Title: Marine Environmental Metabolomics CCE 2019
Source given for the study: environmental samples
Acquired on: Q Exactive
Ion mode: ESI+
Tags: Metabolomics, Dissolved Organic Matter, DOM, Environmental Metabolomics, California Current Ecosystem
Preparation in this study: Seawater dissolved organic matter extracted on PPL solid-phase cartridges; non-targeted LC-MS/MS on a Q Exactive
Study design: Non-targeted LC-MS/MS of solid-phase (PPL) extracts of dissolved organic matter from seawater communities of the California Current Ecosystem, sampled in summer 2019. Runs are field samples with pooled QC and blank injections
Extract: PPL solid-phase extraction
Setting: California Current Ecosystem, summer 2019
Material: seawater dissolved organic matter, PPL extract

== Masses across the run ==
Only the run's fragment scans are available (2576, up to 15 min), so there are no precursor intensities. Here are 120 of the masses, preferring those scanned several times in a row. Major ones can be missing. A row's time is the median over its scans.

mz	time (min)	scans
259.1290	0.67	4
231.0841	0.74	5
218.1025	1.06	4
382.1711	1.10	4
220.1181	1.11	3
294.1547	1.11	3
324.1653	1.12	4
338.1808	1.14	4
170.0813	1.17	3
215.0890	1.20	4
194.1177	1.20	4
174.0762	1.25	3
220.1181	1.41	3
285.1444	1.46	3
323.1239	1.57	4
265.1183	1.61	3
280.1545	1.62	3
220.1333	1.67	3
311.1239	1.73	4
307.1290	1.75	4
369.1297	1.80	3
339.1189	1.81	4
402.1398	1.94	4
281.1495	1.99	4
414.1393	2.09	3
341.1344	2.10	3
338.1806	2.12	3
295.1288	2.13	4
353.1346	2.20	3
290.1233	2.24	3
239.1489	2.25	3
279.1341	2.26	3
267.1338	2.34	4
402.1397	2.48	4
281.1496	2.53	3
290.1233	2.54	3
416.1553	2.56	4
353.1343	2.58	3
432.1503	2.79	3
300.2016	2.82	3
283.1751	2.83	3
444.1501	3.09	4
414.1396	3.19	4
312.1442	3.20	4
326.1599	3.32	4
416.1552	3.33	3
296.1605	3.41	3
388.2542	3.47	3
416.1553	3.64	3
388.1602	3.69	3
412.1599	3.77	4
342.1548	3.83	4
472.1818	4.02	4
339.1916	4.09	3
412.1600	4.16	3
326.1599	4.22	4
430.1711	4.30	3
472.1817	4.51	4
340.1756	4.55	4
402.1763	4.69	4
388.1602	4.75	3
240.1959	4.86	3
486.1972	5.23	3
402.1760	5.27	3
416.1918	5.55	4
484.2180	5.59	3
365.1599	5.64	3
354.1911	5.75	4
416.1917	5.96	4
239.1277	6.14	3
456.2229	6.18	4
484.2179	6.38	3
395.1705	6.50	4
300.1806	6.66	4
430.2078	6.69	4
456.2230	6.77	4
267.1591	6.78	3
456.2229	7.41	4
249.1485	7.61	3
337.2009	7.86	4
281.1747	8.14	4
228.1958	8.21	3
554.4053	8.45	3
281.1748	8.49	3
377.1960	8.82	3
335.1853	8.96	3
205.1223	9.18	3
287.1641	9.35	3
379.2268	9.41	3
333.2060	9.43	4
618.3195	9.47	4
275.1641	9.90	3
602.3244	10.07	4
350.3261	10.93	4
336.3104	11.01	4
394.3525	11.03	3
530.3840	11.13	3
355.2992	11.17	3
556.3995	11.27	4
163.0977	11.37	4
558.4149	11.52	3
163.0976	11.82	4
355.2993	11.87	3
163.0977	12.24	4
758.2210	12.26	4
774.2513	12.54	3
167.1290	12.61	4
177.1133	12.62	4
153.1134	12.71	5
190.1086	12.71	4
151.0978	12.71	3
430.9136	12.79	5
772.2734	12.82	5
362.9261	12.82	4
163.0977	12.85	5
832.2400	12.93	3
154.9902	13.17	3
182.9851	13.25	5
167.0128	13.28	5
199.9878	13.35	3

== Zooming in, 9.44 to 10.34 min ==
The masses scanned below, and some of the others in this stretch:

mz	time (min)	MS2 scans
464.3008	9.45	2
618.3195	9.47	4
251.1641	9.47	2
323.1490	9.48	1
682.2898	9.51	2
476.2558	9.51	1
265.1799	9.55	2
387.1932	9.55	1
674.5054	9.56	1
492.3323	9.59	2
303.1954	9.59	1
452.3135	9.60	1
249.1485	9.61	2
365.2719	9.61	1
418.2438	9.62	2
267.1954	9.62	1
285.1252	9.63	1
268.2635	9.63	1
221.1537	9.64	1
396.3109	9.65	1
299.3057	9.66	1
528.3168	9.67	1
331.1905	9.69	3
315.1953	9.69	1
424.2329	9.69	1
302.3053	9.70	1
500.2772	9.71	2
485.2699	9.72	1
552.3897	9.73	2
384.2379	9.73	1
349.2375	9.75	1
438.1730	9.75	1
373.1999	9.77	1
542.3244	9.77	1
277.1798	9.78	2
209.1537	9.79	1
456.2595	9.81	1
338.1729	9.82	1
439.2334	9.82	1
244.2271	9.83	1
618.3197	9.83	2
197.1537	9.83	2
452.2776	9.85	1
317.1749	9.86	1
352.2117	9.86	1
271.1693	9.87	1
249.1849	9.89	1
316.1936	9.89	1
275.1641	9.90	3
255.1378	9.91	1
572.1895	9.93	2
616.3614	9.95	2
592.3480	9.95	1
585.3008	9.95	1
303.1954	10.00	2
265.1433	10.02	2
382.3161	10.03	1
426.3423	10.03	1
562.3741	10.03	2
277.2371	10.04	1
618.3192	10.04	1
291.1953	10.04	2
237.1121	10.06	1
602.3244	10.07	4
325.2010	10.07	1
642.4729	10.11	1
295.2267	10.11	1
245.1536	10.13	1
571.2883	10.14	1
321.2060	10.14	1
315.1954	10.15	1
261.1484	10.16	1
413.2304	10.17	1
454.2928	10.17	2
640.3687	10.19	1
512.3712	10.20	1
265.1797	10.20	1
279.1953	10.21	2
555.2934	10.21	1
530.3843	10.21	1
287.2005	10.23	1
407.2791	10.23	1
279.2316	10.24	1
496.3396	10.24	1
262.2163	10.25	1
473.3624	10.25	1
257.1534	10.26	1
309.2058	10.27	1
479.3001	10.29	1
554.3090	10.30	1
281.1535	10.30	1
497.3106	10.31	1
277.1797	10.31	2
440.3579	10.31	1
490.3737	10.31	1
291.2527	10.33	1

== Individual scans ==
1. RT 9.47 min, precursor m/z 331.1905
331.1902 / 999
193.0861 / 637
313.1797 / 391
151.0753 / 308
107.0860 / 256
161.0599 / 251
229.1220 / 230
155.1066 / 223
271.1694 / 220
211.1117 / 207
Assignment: Ion formula C20H27O4+; adduct and structure open.
Peaks:
331.1902: C20H27O4+ (precursor)
313.1797: C20H25O3+ (loss of H2O)
271.1694: C18H23O2+ (loss of C2H4O2)
211.1117: C15H15O+
193.0861: C11H13O3+
161.0599: C10H9O2+
155.1066: C9H15O2+
151.0753: C9H11O2+
107.0860: C8H11+

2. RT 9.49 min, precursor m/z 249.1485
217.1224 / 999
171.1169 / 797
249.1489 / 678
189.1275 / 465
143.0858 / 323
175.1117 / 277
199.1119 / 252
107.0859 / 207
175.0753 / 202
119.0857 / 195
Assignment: Level 3: related to the [M+H-2H2O]+ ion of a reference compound, COC(=O)C1=CC(O)C23OOC1CC2(C)CCC3C(C)C, with -C (-12.0000 Da). That gives C15H21O3+. Treat the relationship as a lead only.
Peaks:
249.1489: C15H21O3+ (precursor)
217.1224: C14H17O2+ (loss of CH4O)
199.1119: C14H15O+
189.1275: C13H17O+ (loss of C2H4O2)
175.1117: C12H15O+ (loss of C3H6O2)
175.0753: C11H11O2+ (loss of C4H10O)
171.1169: C13H15+ (loss of C2H6O3)
143.0858: C11H11+
119.0857: C9H11+
107.0859: C8H11+

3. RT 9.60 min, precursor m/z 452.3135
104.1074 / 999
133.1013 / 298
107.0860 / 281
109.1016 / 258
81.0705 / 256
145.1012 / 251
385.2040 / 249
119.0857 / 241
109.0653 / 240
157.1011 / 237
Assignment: Ion C22H47NO6P+, likely [M+H]+ of C22H46NO6P; structure open. Class: Glycerophospholipids. A better scan would help confirm this.
Peaks:
157.1011: C12H13+
119.0857: C9H11+
109.1016: C8H13+
109.0653: C7H9O+
107.0860: C8H11+
104.1074: C5H14NO+
81.0705: C6H9+

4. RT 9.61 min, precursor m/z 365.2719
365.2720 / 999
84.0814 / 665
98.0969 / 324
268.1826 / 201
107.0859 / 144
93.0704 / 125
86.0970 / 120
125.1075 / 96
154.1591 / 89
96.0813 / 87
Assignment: Low-mass fragments fit 154.1591 C10H20N+, 125.1075 C7H13N2+, 107.0859 C8H11+, 98.0969 C6H12N+, 96.0813 C6H10N+, 93.0704 C7H9+, 86.0970 C5H12N+, 84.0814 C5H10N+.

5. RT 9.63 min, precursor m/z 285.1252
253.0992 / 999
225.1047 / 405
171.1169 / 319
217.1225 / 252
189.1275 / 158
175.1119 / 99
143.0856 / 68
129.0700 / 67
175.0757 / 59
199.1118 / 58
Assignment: Ion formula probably C15H22ClO3+.
Peaks:
253.0992: C14H18ClO2+ (loss of CH4O)
225.1047: C13H18ClO+ (loss of C2H4O2)
217.1225: C14H17O2+
199.1118: C14H15O+
189.1275: C13H17O+ (loss of C2H5ClO2)
175.1119: C12H15O+
171.1169: C13H15+
143.0856: C11H11+
129.0700: C10H9+

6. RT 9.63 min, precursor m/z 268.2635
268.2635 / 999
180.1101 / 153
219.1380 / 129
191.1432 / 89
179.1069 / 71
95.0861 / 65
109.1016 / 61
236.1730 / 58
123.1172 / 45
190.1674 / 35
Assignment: Ion formula C17H34NO+; adduct and structure open. A better scan would help confirm this.

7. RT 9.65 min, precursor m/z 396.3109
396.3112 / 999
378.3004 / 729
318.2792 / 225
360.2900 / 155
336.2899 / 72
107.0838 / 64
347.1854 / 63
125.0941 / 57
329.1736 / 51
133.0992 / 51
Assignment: Ion formula C23H42NO4+; adduct and structure open. A better scan would help confirm this.
Peaks:
396.3112: C23H42NO4+ (precursor)
378.3004: C23H40NO3+ (loss of H2O)
360.2900: C23H38NO2+ (loss of 2 H2O)
336.2899: C21H38NO2+ (loss of C2H4O2)
318.2792: C21H36NO+ (loss of C2H6O3)

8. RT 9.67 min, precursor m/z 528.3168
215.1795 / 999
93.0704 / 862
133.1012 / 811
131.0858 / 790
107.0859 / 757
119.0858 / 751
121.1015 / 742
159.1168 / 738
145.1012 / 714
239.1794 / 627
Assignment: Ion formula probably C27H46NO9+.
Peaks:
239.1794: C18H23+
215.1795: C16H23+
159.1168: C12H15+
131.0858: C10H11+
121.1015: C9H13+
119.0858: C9H11+
107.0859: C8H11+
93.0704: C7H9+

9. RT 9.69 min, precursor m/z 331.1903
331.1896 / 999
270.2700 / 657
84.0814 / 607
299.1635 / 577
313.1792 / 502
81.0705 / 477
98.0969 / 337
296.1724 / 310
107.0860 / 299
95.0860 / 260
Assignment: Low-mass fragments fit 107.0860 C8H11+, 98.0969 C6H12N+, 95.0860 C7H11+, 84.0814 C5H10N+, 81.0705 C6H9+.

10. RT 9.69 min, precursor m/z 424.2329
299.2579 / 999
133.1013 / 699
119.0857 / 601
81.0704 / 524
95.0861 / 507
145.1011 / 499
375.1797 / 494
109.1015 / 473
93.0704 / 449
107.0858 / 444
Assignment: Ion C22H34NO7+, likely [M+NH4]+ of C22H30O7; structure open. Class: Prenol lipids.
Peaks:
119.0857: C9H11+
109.1015: C8H13+
107.0858: C8H11+
95.0861: C7H11+
93.0704: C7H9+
81.0704: C6H9+

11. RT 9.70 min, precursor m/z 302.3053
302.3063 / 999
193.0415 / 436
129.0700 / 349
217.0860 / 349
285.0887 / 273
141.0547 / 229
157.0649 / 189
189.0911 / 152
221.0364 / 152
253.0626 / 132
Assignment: Ion C18H40NO2+, likely [M+NH4]+ of C18H36O2; structure open. Some main peaks are unassigned, so the spectrum may be mixed.

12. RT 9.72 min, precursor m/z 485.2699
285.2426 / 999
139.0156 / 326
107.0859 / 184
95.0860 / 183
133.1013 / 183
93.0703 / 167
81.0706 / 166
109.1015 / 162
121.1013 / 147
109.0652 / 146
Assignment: Low-mass fragments fit 121.1013 C9H13+, 109.1015 C8H13+, 109.0652 C7H9O+, 107.0859 C8H11+, 95.0860 C7H11+, 93.0703 C7H9+, 81.0706 C6H9+.

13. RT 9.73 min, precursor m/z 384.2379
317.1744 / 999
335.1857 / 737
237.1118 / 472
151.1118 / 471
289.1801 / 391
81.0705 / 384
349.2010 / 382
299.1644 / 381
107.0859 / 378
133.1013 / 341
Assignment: Ion C20H34NO6+, likely [M+NH4]+ of C20H30O6; structure open.
Peaks:
349.2010: C20H29O5+ (loss of H2O + NH3)
335.1857: C19H27O5+
299.1644: C19H23O3+
289.1801: C18H25O3+
151.1118: C10H15O+
107.0859: C8H11+
81.0705: C6H9+

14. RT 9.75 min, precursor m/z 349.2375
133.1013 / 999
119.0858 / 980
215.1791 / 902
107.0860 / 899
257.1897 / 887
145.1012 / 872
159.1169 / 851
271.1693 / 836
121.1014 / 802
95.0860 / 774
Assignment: Ion C21H33O4+, likely [M+H]+ of C21H32O4; structure open.
Peaks:
271.1693: C18H23O2+
159.1169: C12H15+
121.1014: C9H13+
119.0858: C9H11+
107.0860: C8H11+
95.0860: C7H11+

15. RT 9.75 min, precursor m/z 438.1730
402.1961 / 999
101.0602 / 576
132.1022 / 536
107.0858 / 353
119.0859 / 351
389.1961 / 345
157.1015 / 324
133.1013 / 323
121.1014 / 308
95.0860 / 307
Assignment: Low-mass fragments fit 157.1015 C12H13+, 132.1022 C6H14NO2+, 121.1014 C9H13+, 119.0859 C9H11+, 107.0858 C8H11+, 101.0602 C5H9O2+, 95.0860 C7H11+.

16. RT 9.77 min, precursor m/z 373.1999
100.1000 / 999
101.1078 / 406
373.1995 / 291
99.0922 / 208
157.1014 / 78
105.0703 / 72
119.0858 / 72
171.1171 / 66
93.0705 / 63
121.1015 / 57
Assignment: Ion formula probably C22H29O5+. A better scan would help confirm this. Some main peaks are unassigned, so the spectrum may be mixed.

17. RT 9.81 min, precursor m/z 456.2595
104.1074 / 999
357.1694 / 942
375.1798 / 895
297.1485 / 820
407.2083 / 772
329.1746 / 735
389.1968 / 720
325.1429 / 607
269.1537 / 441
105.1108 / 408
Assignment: Ion formula C23H38NO8+; adduct and structure open.

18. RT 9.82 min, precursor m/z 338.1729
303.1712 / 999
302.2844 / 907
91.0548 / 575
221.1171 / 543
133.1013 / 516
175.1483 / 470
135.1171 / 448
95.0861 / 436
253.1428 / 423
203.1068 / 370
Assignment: Low-mass fragments fit 135.1171 C10H15+, 95.0861 C7H11+, 91.0548 C7H7+.

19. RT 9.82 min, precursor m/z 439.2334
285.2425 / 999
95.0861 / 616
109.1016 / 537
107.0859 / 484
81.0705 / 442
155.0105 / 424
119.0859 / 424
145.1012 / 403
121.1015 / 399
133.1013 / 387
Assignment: Ion formula probably C23H35O8+. This ion alone may not settle the call.
Peaks:
121.1015: C9H13+
119.0859: C9H11+
109.1016: C8H13+
107.0859: C8H11+
95.0861: C7H11+
81.0705: C6H9+

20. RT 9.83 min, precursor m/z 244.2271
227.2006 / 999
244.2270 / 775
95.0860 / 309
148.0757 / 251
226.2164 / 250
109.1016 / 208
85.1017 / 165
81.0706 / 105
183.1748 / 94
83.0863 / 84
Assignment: [M+H]+ of C14H29NO2; a weak lead is N-lauroylethanolamine, CCCCCCCCCCCC(=O)NCCO or something close to it. Class: Organonitrogen compounds.
Peaks:
244.2270: C14H30NO2+ (precursor)
227.2006: C14H27O2+ (loss of NH3)
226.2164: C14H28NO+ (loss of H2O)
183.1748: C12H23O+ (loss of C2H7NO)
109.1016: C8H13+
95.0860: C7H11+
85.1017: C6H13+
83.0863: C6H11+
81.0706: C6H9+

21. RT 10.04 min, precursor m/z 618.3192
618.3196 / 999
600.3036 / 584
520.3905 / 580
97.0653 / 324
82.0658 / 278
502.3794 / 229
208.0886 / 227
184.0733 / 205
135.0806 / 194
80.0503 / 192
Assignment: Low-mass fragments fit 135.0806 C9H11O+, 97.0653 C6H9O+, 82.0658 C5H8N+, 80.0503 C5H6N+.

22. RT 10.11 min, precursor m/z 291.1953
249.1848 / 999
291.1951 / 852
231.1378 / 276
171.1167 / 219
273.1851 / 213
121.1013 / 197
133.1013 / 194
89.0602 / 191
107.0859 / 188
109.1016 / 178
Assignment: Ion formula C18H27O3+; adduct and structure open.
Peaks:
291.1951: C18H27O3+ (precursor)
273.1851: C18H25O2+ (loss of H2O)
249.1848: C16H25O2+ (loss of C2H2O)
231.1378: C15H19O2+ (loss of C3H8O)
171.1167: C13H15+
121.1013: C9H13+
109.1016: C8H13+
107.0859: C8H11+

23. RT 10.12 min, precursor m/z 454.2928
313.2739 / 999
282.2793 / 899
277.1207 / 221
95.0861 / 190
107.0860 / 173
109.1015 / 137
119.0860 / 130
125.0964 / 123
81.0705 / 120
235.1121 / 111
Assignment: [M+H]+ of LPE 16:0, C21H44NO7P (rule-based lipid annotation). The spectrum gives chain length, not branching or attachment site.
Peaks:
313.2739: C19H37O3+
282.2793: C18H36NO+
125.0964: C8H13O+
119.0860: C9H11+
109.1015: C8H13+
107.0860: C8H11+
95.0861: C7H11+
81.0705: C6H9+

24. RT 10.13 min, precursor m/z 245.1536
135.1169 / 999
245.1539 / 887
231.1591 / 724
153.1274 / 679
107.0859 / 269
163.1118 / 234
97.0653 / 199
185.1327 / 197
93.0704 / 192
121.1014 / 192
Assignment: Ion formula C16H21O2+; adduct and structure open.
Peaks:
245.1539: C16H21O2+ (precursor)
185.1327: C14H17+ (loss of C2H4O2)
163.1118: C11H15O+ (loss of C5H6O)
153.1274: C10H17O+ (loss of C6H4O)
135.1169: C10H15+
121.1014: C9H13+
107.0859: C8H11+
97.0653: C6H9O+
93.0704: C7H9+

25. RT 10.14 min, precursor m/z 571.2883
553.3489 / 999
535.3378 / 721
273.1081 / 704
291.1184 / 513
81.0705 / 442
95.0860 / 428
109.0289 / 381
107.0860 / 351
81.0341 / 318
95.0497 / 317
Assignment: Low-mass fragments fit 109.0289 C6H5O2+, 107.0860 C8H11+, 95.0860 C7H11+, 95.0497 C6H7O+, 81.0705 C6H9+, 81.0341 C5H5O+.

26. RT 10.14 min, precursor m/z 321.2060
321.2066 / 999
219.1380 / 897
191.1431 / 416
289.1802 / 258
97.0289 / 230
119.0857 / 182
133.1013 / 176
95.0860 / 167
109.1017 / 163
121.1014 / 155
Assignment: Ion formula C19H29O4+; adduct and structure open.
Peaks:
321.2066: C19H29O4+ (precursor)
289.1802: C18H25O3+ (loss of CH4O)
219.1380: C14H19O2+
191.1431: C13H19O+
121.1014: C9H13+
119.0857: C9H11+
109.1017: C8H13+
97.0289: C5H5O2+
95.0860: C7H11+

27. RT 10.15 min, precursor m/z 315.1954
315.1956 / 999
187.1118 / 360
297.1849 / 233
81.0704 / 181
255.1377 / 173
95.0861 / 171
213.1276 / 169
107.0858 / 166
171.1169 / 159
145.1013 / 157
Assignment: Ion formula C20H27O3+; adduct and structure open.
Structure candidates for C20H26O3 [M+H]+, most likely first:
4-Oxoretinoic acid, CC(C=CC1=C(C)C(=O)CCC1(C)C)=CC=CC(C)=CC(=O)O (16%)
not listed (84%)
Peaks:
315.1956: C20H27O3+ (precursor)
297.1849: C20H25O2+ (loss of H2O)
213.1276: C15H17O+
187.1118: C13H15O+
171.1169: C13H15+
107.0858: C8H11+
95.0861: C7H11+
81.0704: C6H9+

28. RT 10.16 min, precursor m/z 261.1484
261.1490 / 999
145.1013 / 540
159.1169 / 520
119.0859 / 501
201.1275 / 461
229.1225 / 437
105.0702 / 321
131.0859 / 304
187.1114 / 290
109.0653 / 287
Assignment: Ion formula C16H21O3+; adduct and structure open.
Peaks:
261.1490: C16H21O3+ (precursor)
229.1225: C15H17O2+ (loss of CH4O)
201.1275: C14H17O+ (loss of C2H4O2)
187.1114: C13H15O+ (loss of C3H6O2)
159.1169: C12H15+
131.0859: C10H11+
119.0859: C9H11+
109.0653: C7H9O+
105.0702: C8H9+

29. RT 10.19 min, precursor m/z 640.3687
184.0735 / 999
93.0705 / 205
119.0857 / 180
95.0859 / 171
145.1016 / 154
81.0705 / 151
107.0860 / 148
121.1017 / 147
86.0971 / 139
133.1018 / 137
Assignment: Candidate ion formulas, none certain: C33H54NO11+ 0.75. Assuming C33H54NO11+: peaks explained: 121.1017 C9H13+, 119.0857 C9H11+, 107.0860 C8H11+, 95.0859 C7H11+, 93.0705 C7H9+, 81.0705 C6H9+.

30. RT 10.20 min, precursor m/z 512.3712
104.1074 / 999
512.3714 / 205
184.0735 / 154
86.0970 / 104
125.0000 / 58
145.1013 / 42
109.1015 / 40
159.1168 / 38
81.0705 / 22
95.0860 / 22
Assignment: Ion formula C25H55NO7P+; adduct and structure open. Class: Glycerophospholipids.
Peaks:
512.3714: C25H55NO7P+ (precursor)
184.0735: C5H15NO4P+
125.0000: C2H6O4P+
104.1074: C5H14NO+
86.0970: C5H12N+

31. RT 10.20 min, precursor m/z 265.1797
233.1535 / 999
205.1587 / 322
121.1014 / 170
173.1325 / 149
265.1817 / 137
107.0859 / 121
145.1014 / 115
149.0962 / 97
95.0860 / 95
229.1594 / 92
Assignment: Ion C16H25O3+, likely [M+H]+ of C16H24O3; structure open.
Peaks:
265.1817: C16H25O3+ (precursor)
233.1535: C15H21O2+ (loss of CH4O)
229.1594: C16H21O+ (loss of 2 H2O)
205.1587: C14H21O+ (loss of C2H4O2)
173.1325: C13H17+ (loss of C3H8O3)
149.0962: C10H13O+
121.1014: C9H13+
107.0859: C8H11+
95.0860: C7H11+

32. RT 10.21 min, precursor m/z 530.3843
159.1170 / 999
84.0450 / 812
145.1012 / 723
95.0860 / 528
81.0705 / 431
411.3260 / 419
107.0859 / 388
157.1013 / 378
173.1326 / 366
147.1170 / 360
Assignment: Ion formula C32H52NO5+; adduct and structure open.
Peaks:
411.3260: C28H43O2+
173.1326: C13H17+
159.1170: C12H15+
157.1013: C12H13+
147.1170: C11H15+
107.0859: C8H11+
95.0860: C7H11+
84.0450: C4H6NO+
81.0705: C6H9+

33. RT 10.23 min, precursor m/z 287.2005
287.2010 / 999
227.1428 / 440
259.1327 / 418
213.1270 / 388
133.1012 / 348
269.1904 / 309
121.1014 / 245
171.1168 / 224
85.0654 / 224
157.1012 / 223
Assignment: Ion formula C19H27O2+; adduct and structure open.
Peaks:
287.2010: C19H27O2+ (precursor)
269.1904: C19H25O+ (loss of H2O)
227.1428: C16H19O+ (loss of C3H8O)
171.1168: C13H15+
157.1012: C12H13+
121.1014: C9H13+
85.0654: C5H9O+

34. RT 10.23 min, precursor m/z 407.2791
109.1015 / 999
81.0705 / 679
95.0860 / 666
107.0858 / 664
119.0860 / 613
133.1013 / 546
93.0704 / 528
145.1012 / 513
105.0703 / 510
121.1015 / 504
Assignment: Ion C24H39O5+, likely [M+H]+ of C24H38O5; structure open.
Peaks:
121.1015: C9H13+
119.0860: C9H11+
109.1015: C8H13+
107.0858: C8H11+
105.0703: C8H9+
95.0860: C7H11+
93.0704: C7H9+
81.0705: C6H9+

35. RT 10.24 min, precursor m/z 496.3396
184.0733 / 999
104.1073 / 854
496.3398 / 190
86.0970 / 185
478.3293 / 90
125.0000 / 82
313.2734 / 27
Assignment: [M+H]+ of LPC 16:0, C24H50NO7P (rule-based lipid annotation).
Peaks:
496.3398: C24H51NO7P+ (precursor)
478.3293: C24H49NO6P+ (loss of H2O)
184.0733: C5H15NO4P+
125.0000: C2H6O4P+
104.1073: C5H14NO+
86.0970: C5H12N+

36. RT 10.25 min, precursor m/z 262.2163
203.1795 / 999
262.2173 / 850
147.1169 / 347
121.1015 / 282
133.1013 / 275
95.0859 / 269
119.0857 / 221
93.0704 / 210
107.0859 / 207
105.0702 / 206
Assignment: Ion formula C17H28NO+; adduct and structure open.
Peaks:
262.2173: C17H28NO+ (precursor)
203.1795: C15H23+ (loss of C2H5NO)
147.1169: C11H15+
121.1015: C9H13+
119.0857: C9H11+
107.0859: C8H11+
105.0702: C8H9+
95.0859: C7H11+
93.0704: C7H9+

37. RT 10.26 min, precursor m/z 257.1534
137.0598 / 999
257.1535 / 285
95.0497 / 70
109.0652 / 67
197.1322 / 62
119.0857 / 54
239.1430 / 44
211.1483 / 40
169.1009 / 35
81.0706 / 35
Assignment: Ion formula C17H21O2+; adduct and structure open.
Peaks:
257.1535: C17H21O2+ (precursor)
239.1430: C17H19O+ (loss of H2O)
211.1483: C16H19+ (loss of CH2O2)
197.1322: C15H17+ (loss of C2H4O2)
137.0598: C8H9O2+
119.0857: C9H11+
109.0652: C7H9O+
95.0497: C6H7O+

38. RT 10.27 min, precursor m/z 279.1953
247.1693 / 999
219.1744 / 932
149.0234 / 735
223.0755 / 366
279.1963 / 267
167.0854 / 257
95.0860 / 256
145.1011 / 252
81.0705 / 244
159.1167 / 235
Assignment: Ion formula C17H27O3+; adduct and structure open.
Peaks:
279.1963: C17H27O3+ (precursor)
247.1693: C16H23O2+ (loss of CH4O)
219.1744: C15H23O+ (loss of C2H4O2)
159.1167: C12H15+
95.0860: C7H11+
81.0705: C6H9+

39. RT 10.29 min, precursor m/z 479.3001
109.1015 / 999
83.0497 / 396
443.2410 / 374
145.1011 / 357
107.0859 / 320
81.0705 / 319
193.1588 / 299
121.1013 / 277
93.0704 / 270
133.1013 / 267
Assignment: Ion formula C27H43O7+; adduct and structure open.
Peaks:
193.1588: C13H21O+
121.1013: C9H13+
109.1015: C8H13+
107.0859: C8H11+
93.0704: C7H9+
83.0497: C5H7O+
81.0705: C6H9+

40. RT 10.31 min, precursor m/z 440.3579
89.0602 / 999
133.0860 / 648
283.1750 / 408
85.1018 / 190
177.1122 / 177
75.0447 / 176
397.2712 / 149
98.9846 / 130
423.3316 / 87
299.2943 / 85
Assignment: Ion C22H50NO7+, likely [M+NH4]+ of C22H46O7; structure open. Class: Organooxygen compounds.
Structure candidates for C22H46O7 [M+NH4]+, most likely first:
CCCCCCCCCCOCCOCCOCCOCCOCCOCCO (45%)
CC(C)CCCCCCCOCCOCCOCCOCCOCCOCCO (6%)
not listed (49%)
Peaks:
423.3316: C22H47O7+ (loss of NH3)
299.2943: C19H39O2+
177.1122: C8H17O4+
89.0602: C4H9O2+
85.1018: C6H13+
75.0447: C3H7O2+

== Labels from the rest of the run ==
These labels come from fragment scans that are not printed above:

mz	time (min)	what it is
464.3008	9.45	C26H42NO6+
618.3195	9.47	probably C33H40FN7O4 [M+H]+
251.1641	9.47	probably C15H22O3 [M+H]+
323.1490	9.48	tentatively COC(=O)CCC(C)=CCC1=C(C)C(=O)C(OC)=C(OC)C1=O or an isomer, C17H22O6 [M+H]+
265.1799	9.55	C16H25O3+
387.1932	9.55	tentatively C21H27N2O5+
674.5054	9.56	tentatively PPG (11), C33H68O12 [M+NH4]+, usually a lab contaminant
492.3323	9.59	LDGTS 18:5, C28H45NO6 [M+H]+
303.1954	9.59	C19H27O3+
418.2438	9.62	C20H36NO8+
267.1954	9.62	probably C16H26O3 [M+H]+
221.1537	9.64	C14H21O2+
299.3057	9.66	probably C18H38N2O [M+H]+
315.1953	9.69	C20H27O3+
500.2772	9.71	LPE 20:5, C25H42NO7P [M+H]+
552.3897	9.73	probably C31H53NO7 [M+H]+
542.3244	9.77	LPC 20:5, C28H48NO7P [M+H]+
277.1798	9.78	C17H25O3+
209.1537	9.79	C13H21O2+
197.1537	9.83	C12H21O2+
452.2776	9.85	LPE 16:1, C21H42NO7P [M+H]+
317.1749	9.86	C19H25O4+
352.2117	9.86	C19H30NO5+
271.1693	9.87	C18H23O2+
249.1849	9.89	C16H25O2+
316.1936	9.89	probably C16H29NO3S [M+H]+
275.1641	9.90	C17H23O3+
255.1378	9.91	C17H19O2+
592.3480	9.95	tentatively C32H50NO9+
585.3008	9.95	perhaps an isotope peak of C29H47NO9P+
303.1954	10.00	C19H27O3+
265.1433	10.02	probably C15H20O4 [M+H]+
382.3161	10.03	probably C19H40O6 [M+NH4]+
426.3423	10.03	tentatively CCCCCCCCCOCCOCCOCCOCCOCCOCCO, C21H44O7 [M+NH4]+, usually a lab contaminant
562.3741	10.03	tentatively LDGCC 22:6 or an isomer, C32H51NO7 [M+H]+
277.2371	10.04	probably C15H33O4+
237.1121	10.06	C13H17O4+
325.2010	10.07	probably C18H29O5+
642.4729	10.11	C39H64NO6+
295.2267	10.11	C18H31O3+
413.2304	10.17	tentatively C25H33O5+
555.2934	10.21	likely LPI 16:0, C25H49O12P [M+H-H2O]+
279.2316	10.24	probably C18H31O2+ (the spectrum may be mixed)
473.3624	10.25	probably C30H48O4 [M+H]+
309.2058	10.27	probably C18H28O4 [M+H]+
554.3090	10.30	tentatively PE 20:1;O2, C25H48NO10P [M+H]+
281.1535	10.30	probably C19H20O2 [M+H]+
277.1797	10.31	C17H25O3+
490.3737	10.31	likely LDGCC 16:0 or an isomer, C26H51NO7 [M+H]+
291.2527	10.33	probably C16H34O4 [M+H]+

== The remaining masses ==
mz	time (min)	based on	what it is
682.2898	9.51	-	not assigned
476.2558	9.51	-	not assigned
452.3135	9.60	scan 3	probably C22H46NO6P [M+H]+
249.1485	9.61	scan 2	C15H21O3+
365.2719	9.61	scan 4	not assigned
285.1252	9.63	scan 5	tentatively C15H22ClO3+
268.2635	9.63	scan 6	probably C17H34NO+
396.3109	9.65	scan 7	probably C23H42NO4+
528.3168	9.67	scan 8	tentatively C27H46NO9+
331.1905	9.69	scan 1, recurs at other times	C20H27O4+ (perhaps background, or a peak's tail)
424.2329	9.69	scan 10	probably C22H30O7 [M+NH4]+
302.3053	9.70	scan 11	probably C18H36O2 [M+NH4]+ (the spectrum may be mixed)
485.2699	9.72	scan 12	not assigned
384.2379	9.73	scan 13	probably C20H30O6 [M+NH4]+
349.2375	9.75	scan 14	probably C21H32O4 [M+H]+
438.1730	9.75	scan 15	not assigned
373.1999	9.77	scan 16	tentatively C22H29O5+ (the spectrum may be mixed)
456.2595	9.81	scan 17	probably C23H38NO8+
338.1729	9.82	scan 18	not assigned
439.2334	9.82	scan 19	tentatively C23H35O8+
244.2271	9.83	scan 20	tentatively N-lauroylethanolamine or an isomer, C14H29NO2 [M+H]+
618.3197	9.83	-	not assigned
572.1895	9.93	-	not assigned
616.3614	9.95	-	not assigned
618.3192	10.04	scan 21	not assigned
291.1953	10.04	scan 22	C18H27O3+
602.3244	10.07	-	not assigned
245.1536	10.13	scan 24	C16H21O2+
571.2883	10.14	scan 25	not assigned
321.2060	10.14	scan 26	C19H29O4+
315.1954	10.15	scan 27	C20H27O3+
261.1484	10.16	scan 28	C16H21O3+
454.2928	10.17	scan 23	LPE 16:0, C21H44NO7P [M+H]+
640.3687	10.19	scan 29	not assigned
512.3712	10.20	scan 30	C25H55NO7P+
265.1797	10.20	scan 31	probably C16H24O3 [M+H]+
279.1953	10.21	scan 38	C17H27O3+
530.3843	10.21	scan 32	C32H52NO5+
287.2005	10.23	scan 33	C19H27O2+
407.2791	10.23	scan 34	probably C24H38O5 [M+H]+
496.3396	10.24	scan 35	LPC 16:0, C24H50NO7P [M+H]+
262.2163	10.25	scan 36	C17H28NO+
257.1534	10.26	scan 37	C17H21O2+
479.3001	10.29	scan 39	C27H43O7+
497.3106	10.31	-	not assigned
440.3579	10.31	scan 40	probably C22H46O7 [M+NH4]+